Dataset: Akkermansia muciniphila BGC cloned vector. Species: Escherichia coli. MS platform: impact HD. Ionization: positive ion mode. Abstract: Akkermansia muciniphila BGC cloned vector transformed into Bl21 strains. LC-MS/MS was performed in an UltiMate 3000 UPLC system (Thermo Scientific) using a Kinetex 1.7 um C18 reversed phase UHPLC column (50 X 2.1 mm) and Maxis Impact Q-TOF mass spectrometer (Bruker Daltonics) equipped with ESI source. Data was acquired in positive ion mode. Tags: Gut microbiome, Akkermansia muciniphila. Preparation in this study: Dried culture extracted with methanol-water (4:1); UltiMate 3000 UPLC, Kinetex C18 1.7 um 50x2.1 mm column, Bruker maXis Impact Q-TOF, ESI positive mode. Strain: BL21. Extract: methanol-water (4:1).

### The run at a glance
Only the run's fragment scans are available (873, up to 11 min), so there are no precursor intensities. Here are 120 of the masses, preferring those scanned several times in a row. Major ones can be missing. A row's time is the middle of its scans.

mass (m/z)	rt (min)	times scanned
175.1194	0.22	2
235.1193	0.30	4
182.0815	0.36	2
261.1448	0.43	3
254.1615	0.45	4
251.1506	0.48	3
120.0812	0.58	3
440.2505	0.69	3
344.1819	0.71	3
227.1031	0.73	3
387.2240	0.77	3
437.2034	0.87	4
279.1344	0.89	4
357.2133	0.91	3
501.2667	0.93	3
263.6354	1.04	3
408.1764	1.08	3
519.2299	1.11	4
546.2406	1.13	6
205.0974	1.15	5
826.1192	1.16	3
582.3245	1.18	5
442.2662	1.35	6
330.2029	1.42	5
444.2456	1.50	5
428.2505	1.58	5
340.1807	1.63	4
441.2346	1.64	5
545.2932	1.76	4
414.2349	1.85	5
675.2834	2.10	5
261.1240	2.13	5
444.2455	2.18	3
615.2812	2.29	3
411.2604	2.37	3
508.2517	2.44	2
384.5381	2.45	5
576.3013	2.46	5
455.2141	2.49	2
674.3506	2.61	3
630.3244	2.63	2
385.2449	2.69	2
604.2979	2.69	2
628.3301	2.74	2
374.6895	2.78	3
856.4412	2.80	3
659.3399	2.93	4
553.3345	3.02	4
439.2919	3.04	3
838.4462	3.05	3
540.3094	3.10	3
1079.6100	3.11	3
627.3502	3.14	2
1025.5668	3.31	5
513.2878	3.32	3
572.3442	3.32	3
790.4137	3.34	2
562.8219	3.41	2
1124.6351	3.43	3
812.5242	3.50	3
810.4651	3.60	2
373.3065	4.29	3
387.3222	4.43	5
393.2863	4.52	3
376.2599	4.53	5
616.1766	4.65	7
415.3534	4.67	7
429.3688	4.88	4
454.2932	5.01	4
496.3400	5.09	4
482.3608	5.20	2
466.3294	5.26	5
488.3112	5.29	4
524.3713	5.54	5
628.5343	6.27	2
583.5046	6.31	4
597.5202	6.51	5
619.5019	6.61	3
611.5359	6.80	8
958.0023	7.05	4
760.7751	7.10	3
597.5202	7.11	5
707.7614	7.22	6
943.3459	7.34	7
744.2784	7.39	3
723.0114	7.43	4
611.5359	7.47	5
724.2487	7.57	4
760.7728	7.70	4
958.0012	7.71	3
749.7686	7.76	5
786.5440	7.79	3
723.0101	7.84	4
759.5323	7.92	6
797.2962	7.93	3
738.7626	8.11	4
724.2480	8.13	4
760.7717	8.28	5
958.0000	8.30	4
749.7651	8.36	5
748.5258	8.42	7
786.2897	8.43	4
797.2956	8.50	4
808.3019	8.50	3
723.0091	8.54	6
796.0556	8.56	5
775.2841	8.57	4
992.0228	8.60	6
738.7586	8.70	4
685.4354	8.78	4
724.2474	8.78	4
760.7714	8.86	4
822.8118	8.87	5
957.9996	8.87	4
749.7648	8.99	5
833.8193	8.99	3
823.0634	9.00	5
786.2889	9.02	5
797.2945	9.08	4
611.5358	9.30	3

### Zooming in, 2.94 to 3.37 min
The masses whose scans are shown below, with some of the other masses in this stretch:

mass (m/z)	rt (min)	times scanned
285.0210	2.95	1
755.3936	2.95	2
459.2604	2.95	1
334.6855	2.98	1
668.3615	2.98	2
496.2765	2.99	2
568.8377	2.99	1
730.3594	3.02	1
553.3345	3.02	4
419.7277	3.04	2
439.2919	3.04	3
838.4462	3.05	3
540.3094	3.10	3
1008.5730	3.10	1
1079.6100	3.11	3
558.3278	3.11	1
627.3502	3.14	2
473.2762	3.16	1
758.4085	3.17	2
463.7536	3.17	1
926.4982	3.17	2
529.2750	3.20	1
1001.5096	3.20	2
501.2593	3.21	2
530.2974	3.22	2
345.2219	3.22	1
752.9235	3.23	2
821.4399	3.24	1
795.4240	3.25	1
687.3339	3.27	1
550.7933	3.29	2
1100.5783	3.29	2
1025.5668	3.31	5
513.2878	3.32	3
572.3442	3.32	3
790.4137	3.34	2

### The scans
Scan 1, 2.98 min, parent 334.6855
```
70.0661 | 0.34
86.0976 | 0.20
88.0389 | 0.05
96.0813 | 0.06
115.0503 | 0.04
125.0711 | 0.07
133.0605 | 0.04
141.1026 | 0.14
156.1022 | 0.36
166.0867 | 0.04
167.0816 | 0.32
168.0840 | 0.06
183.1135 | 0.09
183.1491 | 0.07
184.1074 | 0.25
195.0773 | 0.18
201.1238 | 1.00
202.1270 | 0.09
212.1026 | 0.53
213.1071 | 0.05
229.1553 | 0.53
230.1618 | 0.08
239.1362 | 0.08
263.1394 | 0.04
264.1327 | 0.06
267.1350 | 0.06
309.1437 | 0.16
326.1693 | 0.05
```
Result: Low-mass fragments fit 125.0711 C6H9N2O+, 96.0813 C6H10N+, 88.0389 C3H6NO2+. Formula: undetermined. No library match.

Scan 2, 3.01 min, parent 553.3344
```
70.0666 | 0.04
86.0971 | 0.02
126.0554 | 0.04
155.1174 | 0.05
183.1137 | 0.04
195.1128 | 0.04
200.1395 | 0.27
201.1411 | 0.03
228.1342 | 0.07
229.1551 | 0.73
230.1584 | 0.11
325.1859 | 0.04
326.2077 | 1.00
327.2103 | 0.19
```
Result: [M+H]+ of C26H44N6O7; a weak lead is CCC(C)C(NC(=O)C(N)CC(N)=O)C(=O)N1CCCC1C(=O)N1CCCC1C(=O)NC(CC(C)C)C(=O)O or something close to it. Likely class: Polypeptides.
Fragment ions:
- 183.1137 = C9H15N2O2+
- 200.1395 = C9H18N3O2+
- 228.1342 = C10H18N3O3+
- 229.1551 = C11H21N2O3+
- 326.2077 = C16H28N3O4+

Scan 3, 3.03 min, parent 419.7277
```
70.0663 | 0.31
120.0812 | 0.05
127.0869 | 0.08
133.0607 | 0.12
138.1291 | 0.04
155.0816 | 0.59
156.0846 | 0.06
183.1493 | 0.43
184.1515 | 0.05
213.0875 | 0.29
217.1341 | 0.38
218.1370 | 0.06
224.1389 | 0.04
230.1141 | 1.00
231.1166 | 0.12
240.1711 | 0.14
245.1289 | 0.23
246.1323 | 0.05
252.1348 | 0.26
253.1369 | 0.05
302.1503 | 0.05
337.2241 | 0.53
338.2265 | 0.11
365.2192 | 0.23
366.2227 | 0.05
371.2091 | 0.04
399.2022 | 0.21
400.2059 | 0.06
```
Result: Low-mass fragments fit 155.0816 C7H11N2O2+, 127.0869 C6H11N2O+, 120.0812 C8H10N+. Formula: undetermined. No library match.

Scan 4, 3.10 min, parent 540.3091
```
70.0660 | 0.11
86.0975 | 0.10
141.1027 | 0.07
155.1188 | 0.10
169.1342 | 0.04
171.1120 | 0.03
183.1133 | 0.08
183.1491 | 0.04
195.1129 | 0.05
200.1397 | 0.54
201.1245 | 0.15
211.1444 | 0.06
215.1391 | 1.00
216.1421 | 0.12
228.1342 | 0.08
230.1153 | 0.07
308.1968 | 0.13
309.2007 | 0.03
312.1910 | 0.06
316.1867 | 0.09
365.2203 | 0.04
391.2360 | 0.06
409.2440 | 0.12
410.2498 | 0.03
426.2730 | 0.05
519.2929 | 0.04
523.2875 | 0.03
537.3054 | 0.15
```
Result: Low-mass fragments fit 155.1188 C8H15N2O+, 141.1027 C7H13N2O+. Formula: undetermined. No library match.

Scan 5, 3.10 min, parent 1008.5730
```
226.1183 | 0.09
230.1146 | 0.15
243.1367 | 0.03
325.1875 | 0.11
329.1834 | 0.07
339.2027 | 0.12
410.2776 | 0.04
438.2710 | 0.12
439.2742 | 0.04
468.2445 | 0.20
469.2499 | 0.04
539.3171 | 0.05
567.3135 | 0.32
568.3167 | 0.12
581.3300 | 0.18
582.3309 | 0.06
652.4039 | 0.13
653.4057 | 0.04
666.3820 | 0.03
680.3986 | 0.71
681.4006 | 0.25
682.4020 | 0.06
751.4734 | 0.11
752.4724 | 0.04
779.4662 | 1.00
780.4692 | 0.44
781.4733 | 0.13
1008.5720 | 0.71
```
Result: [M+H]+ of C46H77N11O14; a weak lead is CCC(C)C(NC(=O)C(CCC(=O)O)NC(=O)C(CC(C)C)NC(=O)C(CCC(N)=O)NC(=O)C1CCCN1C(=O)C(N)C(C)C)C(=O)NC(C(=O)N1CCCC1C(=O)NC(CC(N)=O)C(=O)O)C(C)C or something close to it.

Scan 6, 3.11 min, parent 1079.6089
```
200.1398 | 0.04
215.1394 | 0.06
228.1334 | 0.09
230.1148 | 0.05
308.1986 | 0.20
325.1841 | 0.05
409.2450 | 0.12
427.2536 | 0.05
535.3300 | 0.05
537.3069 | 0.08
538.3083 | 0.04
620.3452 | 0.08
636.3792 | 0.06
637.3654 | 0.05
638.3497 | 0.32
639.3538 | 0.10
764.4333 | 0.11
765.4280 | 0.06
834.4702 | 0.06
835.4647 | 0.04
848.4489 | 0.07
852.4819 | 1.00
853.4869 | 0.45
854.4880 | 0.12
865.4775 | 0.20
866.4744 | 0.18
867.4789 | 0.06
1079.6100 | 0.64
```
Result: [M+H]+ of C49H82N12O15; a weak lead is CCC(C)C(NC(=O)C(N)CC(N)=O)C(=O)N1CCCC1C(=O)N1CCCC1C(=O)NC(CC(C)C)C(=O)NC(C(=O)NC(CCC(N)=O)C(=O)NC(C(=O)N1CCCC1C(=O)NC(C(=O)O)C(C)C)C(C)O)C(C)O or something close to it. Likely class: Polypeptides.
Structure candidates for C49H82N12O15 [M+H]+, most likely first:
- CCC(C)C(NC(=O)C(N)CC(N)=O)C(=O)N1CCCC1C(=O)N1CCCC1C(=O)NC(CC(C)C)C(=O)NC(C(=O)NC(CCC(N)=O)C(=O)NC(C(=O)N1CCCC1C(=O)NC(C(=O)O)C(C)C)C(C)O)C(C)O: 0.23
- something else: 0.77
Fragment ions:
- 200.1398 = C9H18N3O2+
- 215.1394 = C10H19N2O3+
- 308.1986 = C16H26N3O3+
- 848.4489 = C34H62N11O14+
- 866.4744 = C38H64N11O12+
- 1079.6100 = precursor

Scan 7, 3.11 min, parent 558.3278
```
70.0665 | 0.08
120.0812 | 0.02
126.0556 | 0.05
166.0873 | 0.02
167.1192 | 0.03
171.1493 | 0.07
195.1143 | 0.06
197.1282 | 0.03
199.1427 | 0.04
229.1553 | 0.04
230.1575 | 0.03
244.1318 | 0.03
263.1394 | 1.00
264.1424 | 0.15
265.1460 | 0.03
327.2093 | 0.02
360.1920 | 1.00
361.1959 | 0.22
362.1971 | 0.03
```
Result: [M+H]+ of C29H43N5O6; probably CC(C)C(N)C(=O)NC(C(=O)N1CCCC1C(=O)N1CCCC1C(=O)NC(Cc1ccccc1)C(=O)O)C(C)C or a near isomer. Likely class: Polypeptides.
Fragment ions:
- 126.0556 = C6H8NO2+
- 171.1493 = C9H19N2O+
- 195.1143 = C10H15N2O2+
- 229.1553 = C11H21N2O3+
- 263.1394 = C14H19N2O3+
- 360.1920 = C19H26N3O4+

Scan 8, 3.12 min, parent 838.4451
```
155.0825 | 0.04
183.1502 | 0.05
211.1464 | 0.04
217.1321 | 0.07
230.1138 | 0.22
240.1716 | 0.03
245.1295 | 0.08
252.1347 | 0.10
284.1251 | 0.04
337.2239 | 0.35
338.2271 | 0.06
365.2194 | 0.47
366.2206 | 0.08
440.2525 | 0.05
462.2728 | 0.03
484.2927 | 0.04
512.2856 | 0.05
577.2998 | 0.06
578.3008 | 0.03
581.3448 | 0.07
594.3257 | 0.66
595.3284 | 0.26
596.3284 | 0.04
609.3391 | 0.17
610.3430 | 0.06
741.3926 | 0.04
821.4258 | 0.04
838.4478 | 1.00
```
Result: [M+H]+ of C41H59N9O10; a weak lead is CCC(C)C(NC(=O)C1CCCN1C(=O)CNC(=O)C1CCCN1C(=O)C(Cc1ccccc1)NC(=O)C1CCCN1)C(=O)N1CCCC1C(=O)NC(CC(N)=O)C(=O)O or something close to it. Likely class: Peptidomimetics.
Fragment ions:
- 155.0825 = C7H11N2O2+
- 183.1502 = C10H19N2O+
- 230.1138 = C9H16N3O4+
- 240.1716 = C12H22N3O2+
- 245.1295 = C14H17N2O2+
- 252.1347 = C12H18N3O3+
- 577.2998 = C27H41N6O8+
- 594.3257 = C27H44N7O8+
- 741.3926 = C36H53N8O9+ loss of C5H7NO
- 838.4478 = precursor

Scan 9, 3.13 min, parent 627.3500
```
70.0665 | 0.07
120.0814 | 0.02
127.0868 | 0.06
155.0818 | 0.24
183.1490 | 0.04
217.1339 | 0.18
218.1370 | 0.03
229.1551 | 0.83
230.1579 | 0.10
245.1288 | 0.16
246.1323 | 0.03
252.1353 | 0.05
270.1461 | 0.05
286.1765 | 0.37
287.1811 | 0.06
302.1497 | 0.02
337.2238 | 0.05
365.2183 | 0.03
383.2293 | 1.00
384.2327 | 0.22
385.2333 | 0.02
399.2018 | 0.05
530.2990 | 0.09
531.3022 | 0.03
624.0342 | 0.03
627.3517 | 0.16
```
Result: [M+H]+ of C32H46N6O7; probably Isoleucine, L-prolyl-phenylalanyl-prolylglycyl-prolyl-, CCC(C)C(NC(=O)C1CCCN1C(=O)CNC(=O)C1CCCN1C(=O)C(Cc1ccccc1)NC(=O)C1CCCN1)C(=O)O or a near isomer. Likely class: Polypeptides.
Fragment ions:
- 127.0868 = C6H11N2O+
- 155.0818 = C7H11N2O2+
- 217.1339 = C13H17N2O+
- 229.1551 = C11H21N2O3+
- 245.1288 = C14H17N2O2+
- 252.1353 = C12H18N3O3+
- 270.1461 = C12H20N3O4+
- 286.1765 = C13H24N3O4+
- 383.2293 = C18H31N4O5+
- 530.2990 = C27H40N5O6+ loss of C5H7NO
- 627.3517 = precursor

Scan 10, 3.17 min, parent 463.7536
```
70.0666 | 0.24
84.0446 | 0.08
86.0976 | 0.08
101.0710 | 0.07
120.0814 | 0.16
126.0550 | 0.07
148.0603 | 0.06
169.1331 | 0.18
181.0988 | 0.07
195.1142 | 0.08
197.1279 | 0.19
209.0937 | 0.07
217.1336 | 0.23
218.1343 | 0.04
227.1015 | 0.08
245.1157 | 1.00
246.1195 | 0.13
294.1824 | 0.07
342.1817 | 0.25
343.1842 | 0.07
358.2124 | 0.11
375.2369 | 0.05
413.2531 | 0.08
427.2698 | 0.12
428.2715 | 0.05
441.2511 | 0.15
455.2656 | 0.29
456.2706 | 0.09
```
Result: Low-mass fragments fit 126.0550 C6H8NO2+, 120.0814 C8H10N+, 101.0710 C4H9N2O+, 84.0446 C4H6NO+. Formula: undetermined. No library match.

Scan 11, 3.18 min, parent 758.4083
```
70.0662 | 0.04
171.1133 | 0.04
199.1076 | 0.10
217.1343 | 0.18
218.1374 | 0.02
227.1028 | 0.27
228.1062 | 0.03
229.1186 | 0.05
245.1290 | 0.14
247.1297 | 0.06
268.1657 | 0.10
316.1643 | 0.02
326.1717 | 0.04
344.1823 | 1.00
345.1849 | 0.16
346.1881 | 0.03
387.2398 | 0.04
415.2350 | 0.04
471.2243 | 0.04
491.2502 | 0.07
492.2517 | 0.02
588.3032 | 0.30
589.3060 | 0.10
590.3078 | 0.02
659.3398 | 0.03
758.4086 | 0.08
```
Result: Likely formula C37H55N7O10 ([M+H]+, ion C37H56N7O10+). Likely class: Carboxylic acids and derivatives.
Structure candidates for C37H55N7O10 [M+H]+, most likely first:
- CC(NC(=O)C(N)C(C)C)C(=O)N1CCCC1C(=O)NC(Cc1ccccc1)C(=O)N1CCCC1C(=O)NC(CCC(=O)O)C(=O)NC(C(=O)O)C(C)C (in silico): 0.22
- something else: 0.78
Fragment ions:
- 199.1076 = C9H15N2O3+
- 217.1343 = C13H17N2O+
- 227.1028 = C10H15N2O4+
- 229.1186 = C10H17N2O4+
- 245.1290 = C14H17N2O2+
- 247.1297 = C10H19N2O5+
- 268.1657 = C13H22N3O3+
- 326.1717 = C15H24N3O5+
- 344.1823 = C15H26N3O6+
- 588.3032 = C29H42N5O8+
- 758.4086 = precursor

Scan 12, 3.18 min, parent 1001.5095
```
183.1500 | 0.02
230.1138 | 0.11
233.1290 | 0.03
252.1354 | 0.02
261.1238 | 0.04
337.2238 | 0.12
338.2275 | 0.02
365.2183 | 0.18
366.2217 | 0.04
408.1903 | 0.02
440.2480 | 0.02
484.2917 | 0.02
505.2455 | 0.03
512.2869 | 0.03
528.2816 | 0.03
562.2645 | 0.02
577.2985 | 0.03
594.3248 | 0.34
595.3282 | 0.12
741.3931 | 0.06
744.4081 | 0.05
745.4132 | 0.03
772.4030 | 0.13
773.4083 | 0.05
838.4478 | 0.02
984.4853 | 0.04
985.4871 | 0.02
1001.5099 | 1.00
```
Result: [M+H]+ of C50H68N10O12; a weak lead is CCC(C)C(NC(=O)C1CCCN1C(=O)CNC(=O)C1CCCN1C(=O)C(Cc1ccccc1)NC(=O)C1CCCN1C(=O)C(N)Cc1ccc(O)cc1)C(=O)N1CCCC1C(=O)NC(CC(N)=O)C(=O)O or something close to it.
Structure candidates for C50H68N10O12 [M+H]+, most likely first:
- CCC(C)C(NC(=O)C1CCCN1C(=O)CNC(=O)C1CCCN1C(=O)C(Cc1ccccc1)NC(=O)C1CCCN1C(=O)C(N)Cc1ccc(O)cc1)C(=O)N1CCCC1C(=O)NC(CC(N)=O)C(=O)O: 0.38
- something else: 0.62
Fragment ions:
- 183.1500 = C10H19N2O+
- 230.1138 = C9H16N3O4+
- 233.1290 = C13H17N2O2+
- 252.1354 = C12H18N3O3+
- 261.1238 = C14H17N2O3+
- 440.2480 = C15H34N7O8+
- 984.4853 = C50H66N9O12+ loss of NH3
- 1001.5099 = precursor

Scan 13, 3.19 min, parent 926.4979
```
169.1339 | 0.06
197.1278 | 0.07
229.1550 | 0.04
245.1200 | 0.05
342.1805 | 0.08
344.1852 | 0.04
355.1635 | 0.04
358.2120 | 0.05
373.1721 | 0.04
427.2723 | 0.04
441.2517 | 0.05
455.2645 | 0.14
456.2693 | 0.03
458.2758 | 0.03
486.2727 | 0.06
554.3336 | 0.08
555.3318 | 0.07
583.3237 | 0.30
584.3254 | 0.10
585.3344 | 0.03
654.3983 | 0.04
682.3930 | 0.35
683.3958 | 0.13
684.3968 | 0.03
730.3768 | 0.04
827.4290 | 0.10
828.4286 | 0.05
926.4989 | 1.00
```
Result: [M+H]+ of C45H67N9O12; a weak lead is CCC(C)C(NC(=O)C(Cc1ccccc1)NC(=O)C1CCCN1C(=O)C1CCCN1C(=O)C(N)C(C)C)C(=O)NC(CCC(N)=O)C(=O)N1CCCC1C(=O)NC(CCC(=O)O)C(=O)O or something close to it.
Fragment ions:
- 169.1339 = C9H17N2O+
- 197.1278 = C8H15N5O+•
- 229.1550 = C11H21N2O3+
- 427.2723 = C24H35N4O3+
- 455.2645 = C24H39O8+
- 827.4290 = C40H59N8O11+ loss of C5H9NO
- 926.4989 = precursor

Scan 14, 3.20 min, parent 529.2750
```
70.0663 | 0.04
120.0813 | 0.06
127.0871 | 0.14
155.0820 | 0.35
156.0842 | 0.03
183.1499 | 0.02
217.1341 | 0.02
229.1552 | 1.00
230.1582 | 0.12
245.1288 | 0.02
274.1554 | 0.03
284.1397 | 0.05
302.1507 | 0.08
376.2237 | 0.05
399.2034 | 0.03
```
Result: Low-mass fragments fit 155.0820 C7H11N2O2+, 127.0871 C6H11N2O+, 120.0813 C8H10N+. Formula: undetermined. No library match.

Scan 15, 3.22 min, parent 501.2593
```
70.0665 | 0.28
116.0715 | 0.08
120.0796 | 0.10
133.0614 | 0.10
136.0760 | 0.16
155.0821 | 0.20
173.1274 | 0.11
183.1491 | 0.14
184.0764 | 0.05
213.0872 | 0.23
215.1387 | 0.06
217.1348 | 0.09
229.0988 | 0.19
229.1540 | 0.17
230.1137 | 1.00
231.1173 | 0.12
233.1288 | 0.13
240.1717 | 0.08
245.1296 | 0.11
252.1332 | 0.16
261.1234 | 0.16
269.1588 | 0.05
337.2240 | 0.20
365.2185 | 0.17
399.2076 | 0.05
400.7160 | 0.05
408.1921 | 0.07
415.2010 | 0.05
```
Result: Low-mass fragments fit 155.0821 C7H11N2O2+, 136.0760 C8H10NO+, 116.0715 C5H10NO2+. Formula: undetermined. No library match.

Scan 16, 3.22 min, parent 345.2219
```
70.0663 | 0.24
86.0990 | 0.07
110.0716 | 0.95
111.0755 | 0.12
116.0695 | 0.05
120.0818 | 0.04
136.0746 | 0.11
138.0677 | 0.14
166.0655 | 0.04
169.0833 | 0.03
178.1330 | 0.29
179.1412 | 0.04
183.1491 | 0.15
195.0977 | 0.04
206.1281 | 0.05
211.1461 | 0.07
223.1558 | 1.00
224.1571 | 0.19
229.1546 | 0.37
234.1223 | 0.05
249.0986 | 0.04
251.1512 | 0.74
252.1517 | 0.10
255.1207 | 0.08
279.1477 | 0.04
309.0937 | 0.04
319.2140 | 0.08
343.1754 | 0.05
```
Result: Probably not a sample metabolite as such: magnesium adduct ion, MgC13H34N2O5Na+.

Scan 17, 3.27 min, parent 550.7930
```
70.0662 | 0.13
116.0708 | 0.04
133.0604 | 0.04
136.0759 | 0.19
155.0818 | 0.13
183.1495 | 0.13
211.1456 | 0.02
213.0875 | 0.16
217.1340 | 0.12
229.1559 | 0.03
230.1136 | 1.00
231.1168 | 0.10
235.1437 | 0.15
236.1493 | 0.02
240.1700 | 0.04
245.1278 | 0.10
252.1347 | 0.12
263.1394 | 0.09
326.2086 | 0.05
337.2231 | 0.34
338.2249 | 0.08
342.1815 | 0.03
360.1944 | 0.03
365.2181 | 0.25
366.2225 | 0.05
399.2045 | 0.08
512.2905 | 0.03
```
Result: Low-mass fragments fit 155.0818 C7H11N2O2+, 136.0759 C8H10NO+. Formula: undetermined. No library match.

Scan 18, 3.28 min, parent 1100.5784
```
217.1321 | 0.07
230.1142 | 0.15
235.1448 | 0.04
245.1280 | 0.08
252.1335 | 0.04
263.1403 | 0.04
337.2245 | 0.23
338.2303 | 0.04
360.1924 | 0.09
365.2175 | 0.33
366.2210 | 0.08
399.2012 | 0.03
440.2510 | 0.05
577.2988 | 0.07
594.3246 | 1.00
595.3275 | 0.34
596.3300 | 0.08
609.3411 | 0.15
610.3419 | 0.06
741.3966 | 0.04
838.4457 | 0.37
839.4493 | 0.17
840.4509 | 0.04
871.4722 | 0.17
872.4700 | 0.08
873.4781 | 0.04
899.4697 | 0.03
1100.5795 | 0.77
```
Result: Ion formula C55H78N11O13+; adduct and structure open. Likely class: Carboxylic acids and derivatives.
Fragment ions:
- 230.1142 = C9H16N3O4+
- 235.1448 = C13H19N2O2+
- 263.1403 = C14H19N2O3+
- 337.2245 = C17H29N4O3+
- 360.1924 = C19H26N3O4+
- 1100.5795 = precursor

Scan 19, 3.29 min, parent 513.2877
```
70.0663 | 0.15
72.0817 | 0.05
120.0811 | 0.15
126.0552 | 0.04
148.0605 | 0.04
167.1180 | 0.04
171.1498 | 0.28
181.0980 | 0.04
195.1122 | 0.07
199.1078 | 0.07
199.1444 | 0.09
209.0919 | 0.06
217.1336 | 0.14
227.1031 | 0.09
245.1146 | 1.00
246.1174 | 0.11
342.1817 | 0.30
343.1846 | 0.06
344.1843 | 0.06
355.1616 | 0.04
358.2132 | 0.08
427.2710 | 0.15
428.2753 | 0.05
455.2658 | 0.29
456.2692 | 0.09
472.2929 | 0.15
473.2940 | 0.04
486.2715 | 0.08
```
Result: Low-mass fragments fit 171.1498 C9H19N2O+, 120.0811 C8H10N+. Formula: undetermined. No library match.

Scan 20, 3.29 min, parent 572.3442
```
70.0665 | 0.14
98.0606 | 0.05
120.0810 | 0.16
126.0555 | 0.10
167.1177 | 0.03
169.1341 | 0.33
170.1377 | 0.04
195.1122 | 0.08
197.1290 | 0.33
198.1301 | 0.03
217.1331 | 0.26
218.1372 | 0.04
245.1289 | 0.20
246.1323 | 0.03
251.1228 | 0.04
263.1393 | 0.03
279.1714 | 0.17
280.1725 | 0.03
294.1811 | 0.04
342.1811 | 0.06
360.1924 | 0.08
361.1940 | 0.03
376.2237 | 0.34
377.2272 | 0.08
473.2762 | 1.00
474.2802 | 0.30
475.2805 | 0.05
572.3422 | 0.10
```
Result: [M+H]+ of C30H45N5O6; a weak lead is CC(C)CC(NC(=O)C(Cc1ccccc1)NC(=O)C1CCCN1C(=O)C1CCCN1C(=O)C(N)C(C)C)C(=O)O or something close to it.
Fragment ions:
- 98.0606 = C5H8NO+
- 120.0810 = C8H10N+
- 126.0555 = C6H8NO2+
- 169.1341 = C9H17N2O+
- 197.1290 = C10H17N2O2+
- 217.1331 = C11H15N5+•
- 245.1289 = C14H17N2O2+
- 279.1714 = C15H23N2O3+
- 342.1811 = C19H24N3O3+
- 360.1924 = C19H26N3O4+
- 376.2237 = C20H30N3O4+
- 473.2762 = C25H37N4O5+ loss of C5H9NO
- 572.3422 = precursor

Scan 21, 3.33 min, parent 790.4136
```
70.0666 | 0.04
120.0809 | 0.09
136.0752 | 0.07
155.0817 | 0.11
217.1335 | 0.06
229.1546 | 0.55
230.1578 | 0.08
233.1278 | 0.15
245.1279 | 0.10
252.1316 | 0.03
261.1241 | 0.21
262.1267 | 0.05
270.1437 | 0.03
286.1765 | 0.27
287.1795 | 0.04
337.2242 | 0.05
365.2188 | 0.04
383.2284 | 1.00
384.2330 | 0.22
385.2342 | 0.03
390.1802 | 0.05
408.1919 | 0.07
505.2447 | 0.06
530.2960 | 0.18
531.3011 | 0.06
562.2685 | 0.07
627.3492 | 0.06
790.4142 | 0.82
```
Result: [M+H]+ of C41H55N7O9; probably CCC(C)C(NC(=O)C1CCCN1C(=O)CNC(=O)C1CCCN1C(=O)C(Cc1ccccc1)NC(=O)C1CCCN1C(=O)C(N)Cc1ccc(O)cc1)C(=O)O or a near isomer.
Fragment ions:
- 120.0809 = C8H10N+
- 136.0752 = C8H10NO+
- 155.0817 = C7H11N2O2+
- 217.1335 = C13H17N2O+
- 229.1546 = C11H21N2O3+
- 233.1278 = C11H15N5O+•
- 261.1241 = C14H17N2O3+
- 286.1765 = C13H24N3O4+
- 408.1919 = C23H26N3O4+
- 530.2960 = C22H40N7O8+
- 562.2685 = C30H36N5O6+
- 790.4142 = precursor

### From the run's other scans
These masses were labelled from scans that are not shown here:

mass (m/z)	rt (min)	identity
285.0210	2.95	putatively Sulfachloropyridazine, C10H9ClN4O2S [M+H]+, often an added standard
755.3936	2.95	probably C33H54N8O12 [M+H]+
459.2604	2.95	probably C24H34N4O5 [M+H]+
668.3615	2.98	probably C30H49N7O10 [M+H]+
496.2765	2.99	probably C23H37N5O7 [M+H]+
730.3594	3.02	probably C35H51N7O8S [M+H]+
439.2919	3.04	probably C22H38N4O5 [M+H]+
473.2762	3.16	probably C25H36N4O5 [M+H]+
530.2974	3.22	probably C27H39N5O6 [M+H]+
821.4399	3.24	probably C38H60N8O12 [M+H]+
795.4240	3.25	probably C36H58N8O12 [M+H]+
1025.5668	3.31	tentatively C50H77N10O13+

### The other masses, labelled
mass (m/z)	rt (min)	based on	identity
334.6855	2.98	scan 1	unknown
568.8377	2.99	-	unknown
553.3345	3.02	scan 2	tentatively CCC(C)C(NC(=O)C(N)CC(N)=O)C(=O)N1CCCC1C(=O)N1CCCC1C(=O)NC(CC(C)C)C(=O)O or an isomer, C26H44N6O7 [M+H]+
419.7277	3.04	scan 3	unknown
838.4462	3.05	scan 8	tentatively CCC(C)C(NC(=O)C1CCCN1C(=O)CNC(=O)C1CCCN1C(=O)C(Cc1ccccc1)NC(=O)C1CCCN1)C(=O)N1CCCC1C(=O)NC(CC(N)=O)C(=O)O or an isomer, C41H59N9O10 [M+H]+
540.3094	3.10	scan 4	unknown
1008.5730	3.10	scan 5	tentatively CCC(C)C(NC(=O)C(CCC(=O)O)NC(=O)C(CC(C)C)NC(=O)C(CCC(N)=O)NC(=O)C1CCCN1C(=O)C(N)C(C)C)C(=O)NC(C(=O)N1CCCC1C(=O)NC(CC(N)=O)C(=O)O)C(C)C or an isomer, C46H77N11O14 [M+H]+
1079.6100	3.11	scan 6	tentatively CCC(C)C(NC(=O)C(N)CC(N)=O)C(=O)N1CCCC1C(=O)N1CCCC1C(=O)NC(CC(C)C)C(=O)NC(C(=O)NC(CCC(N)=O)C(=O)NC(C(=O)N1CCCC1C(=O)NC(C(=O)O)C(C)C)C(C)O)C(C)O or an isomer, C49H82N12O15 [M+H]+
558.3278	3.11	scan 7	likely CC(C)C(N)C(=O)NC(C(=O)N1CCCC1C(=O)N1CCCC1C(=O)NC(Cc1ccccc1)C(=O)O)C(C)C or an isomer, C29H43N5O6 [M+H]+
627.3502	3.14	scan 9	likely Isoleucine, L-prolyl-phenylalanyl-prolylglycyl-prolyl- or an isomer, C32H46N6O7 [M+H]+
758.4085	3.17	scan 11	probably C37H55N7O10 [M+H]+
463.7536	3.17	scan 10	unknown
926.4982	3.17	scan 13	tentatively CCC(C)C(NC(=O)C(Cc1ccccc1)NC(=O)C1CCCN1C(=O)C1CCCN1C(=O)C(N)C(C)C)C(=O)NC(CCC(N)=O)C(=O)N1CCCC1C(=O)NC(CCC(=O)O)C(=O)O or an isomer, C45H67N9O12 [M+H]+
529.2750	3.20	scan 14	unknown
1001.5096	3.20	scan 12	tentatively CCC(C)C(NC(=O)C1CCCN1C(=O)CNC(=O)C1CCCN1C(=O)C(Cc1ccccc1)NC(=O)C1CCCN1C(=O)C(N)Cc1ccc(O)cc1)C(=O)N1CCCC1C(=O)NC(CC(N)=O)C(=O)O or an isomer, C50H68N10O12 [M+H]+
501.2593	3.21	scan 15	unknown
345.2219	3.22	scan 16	probably a magnesium adduct ion
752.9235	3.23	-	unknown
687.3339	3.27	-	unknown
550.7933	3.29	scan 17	unknown
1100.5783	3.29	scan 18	C55H78N11O13+
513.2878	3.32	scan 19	unknown
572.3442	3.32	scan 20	tentatively CC(C)CC(NC(=O)C(Cc1ccccc1)NC(=O)C1CCCN1C(=O)C1CCCN1C(=O)C(N)C(C)C)C(=O)O or an isomer, C30H45N5O6 [M+H]+
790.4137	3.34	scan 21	likely CCC(C)C(NC(=O)C1CCCN1C(=O)CNC(=O)C1CCCN1C(=O)C(Cc1ccccc1)NC(=O)C1CCCN1C(=O)C(N)Cc1ccc(O)cc1)C(=O)O or an isomer, C41H55N7O9 [M+H]+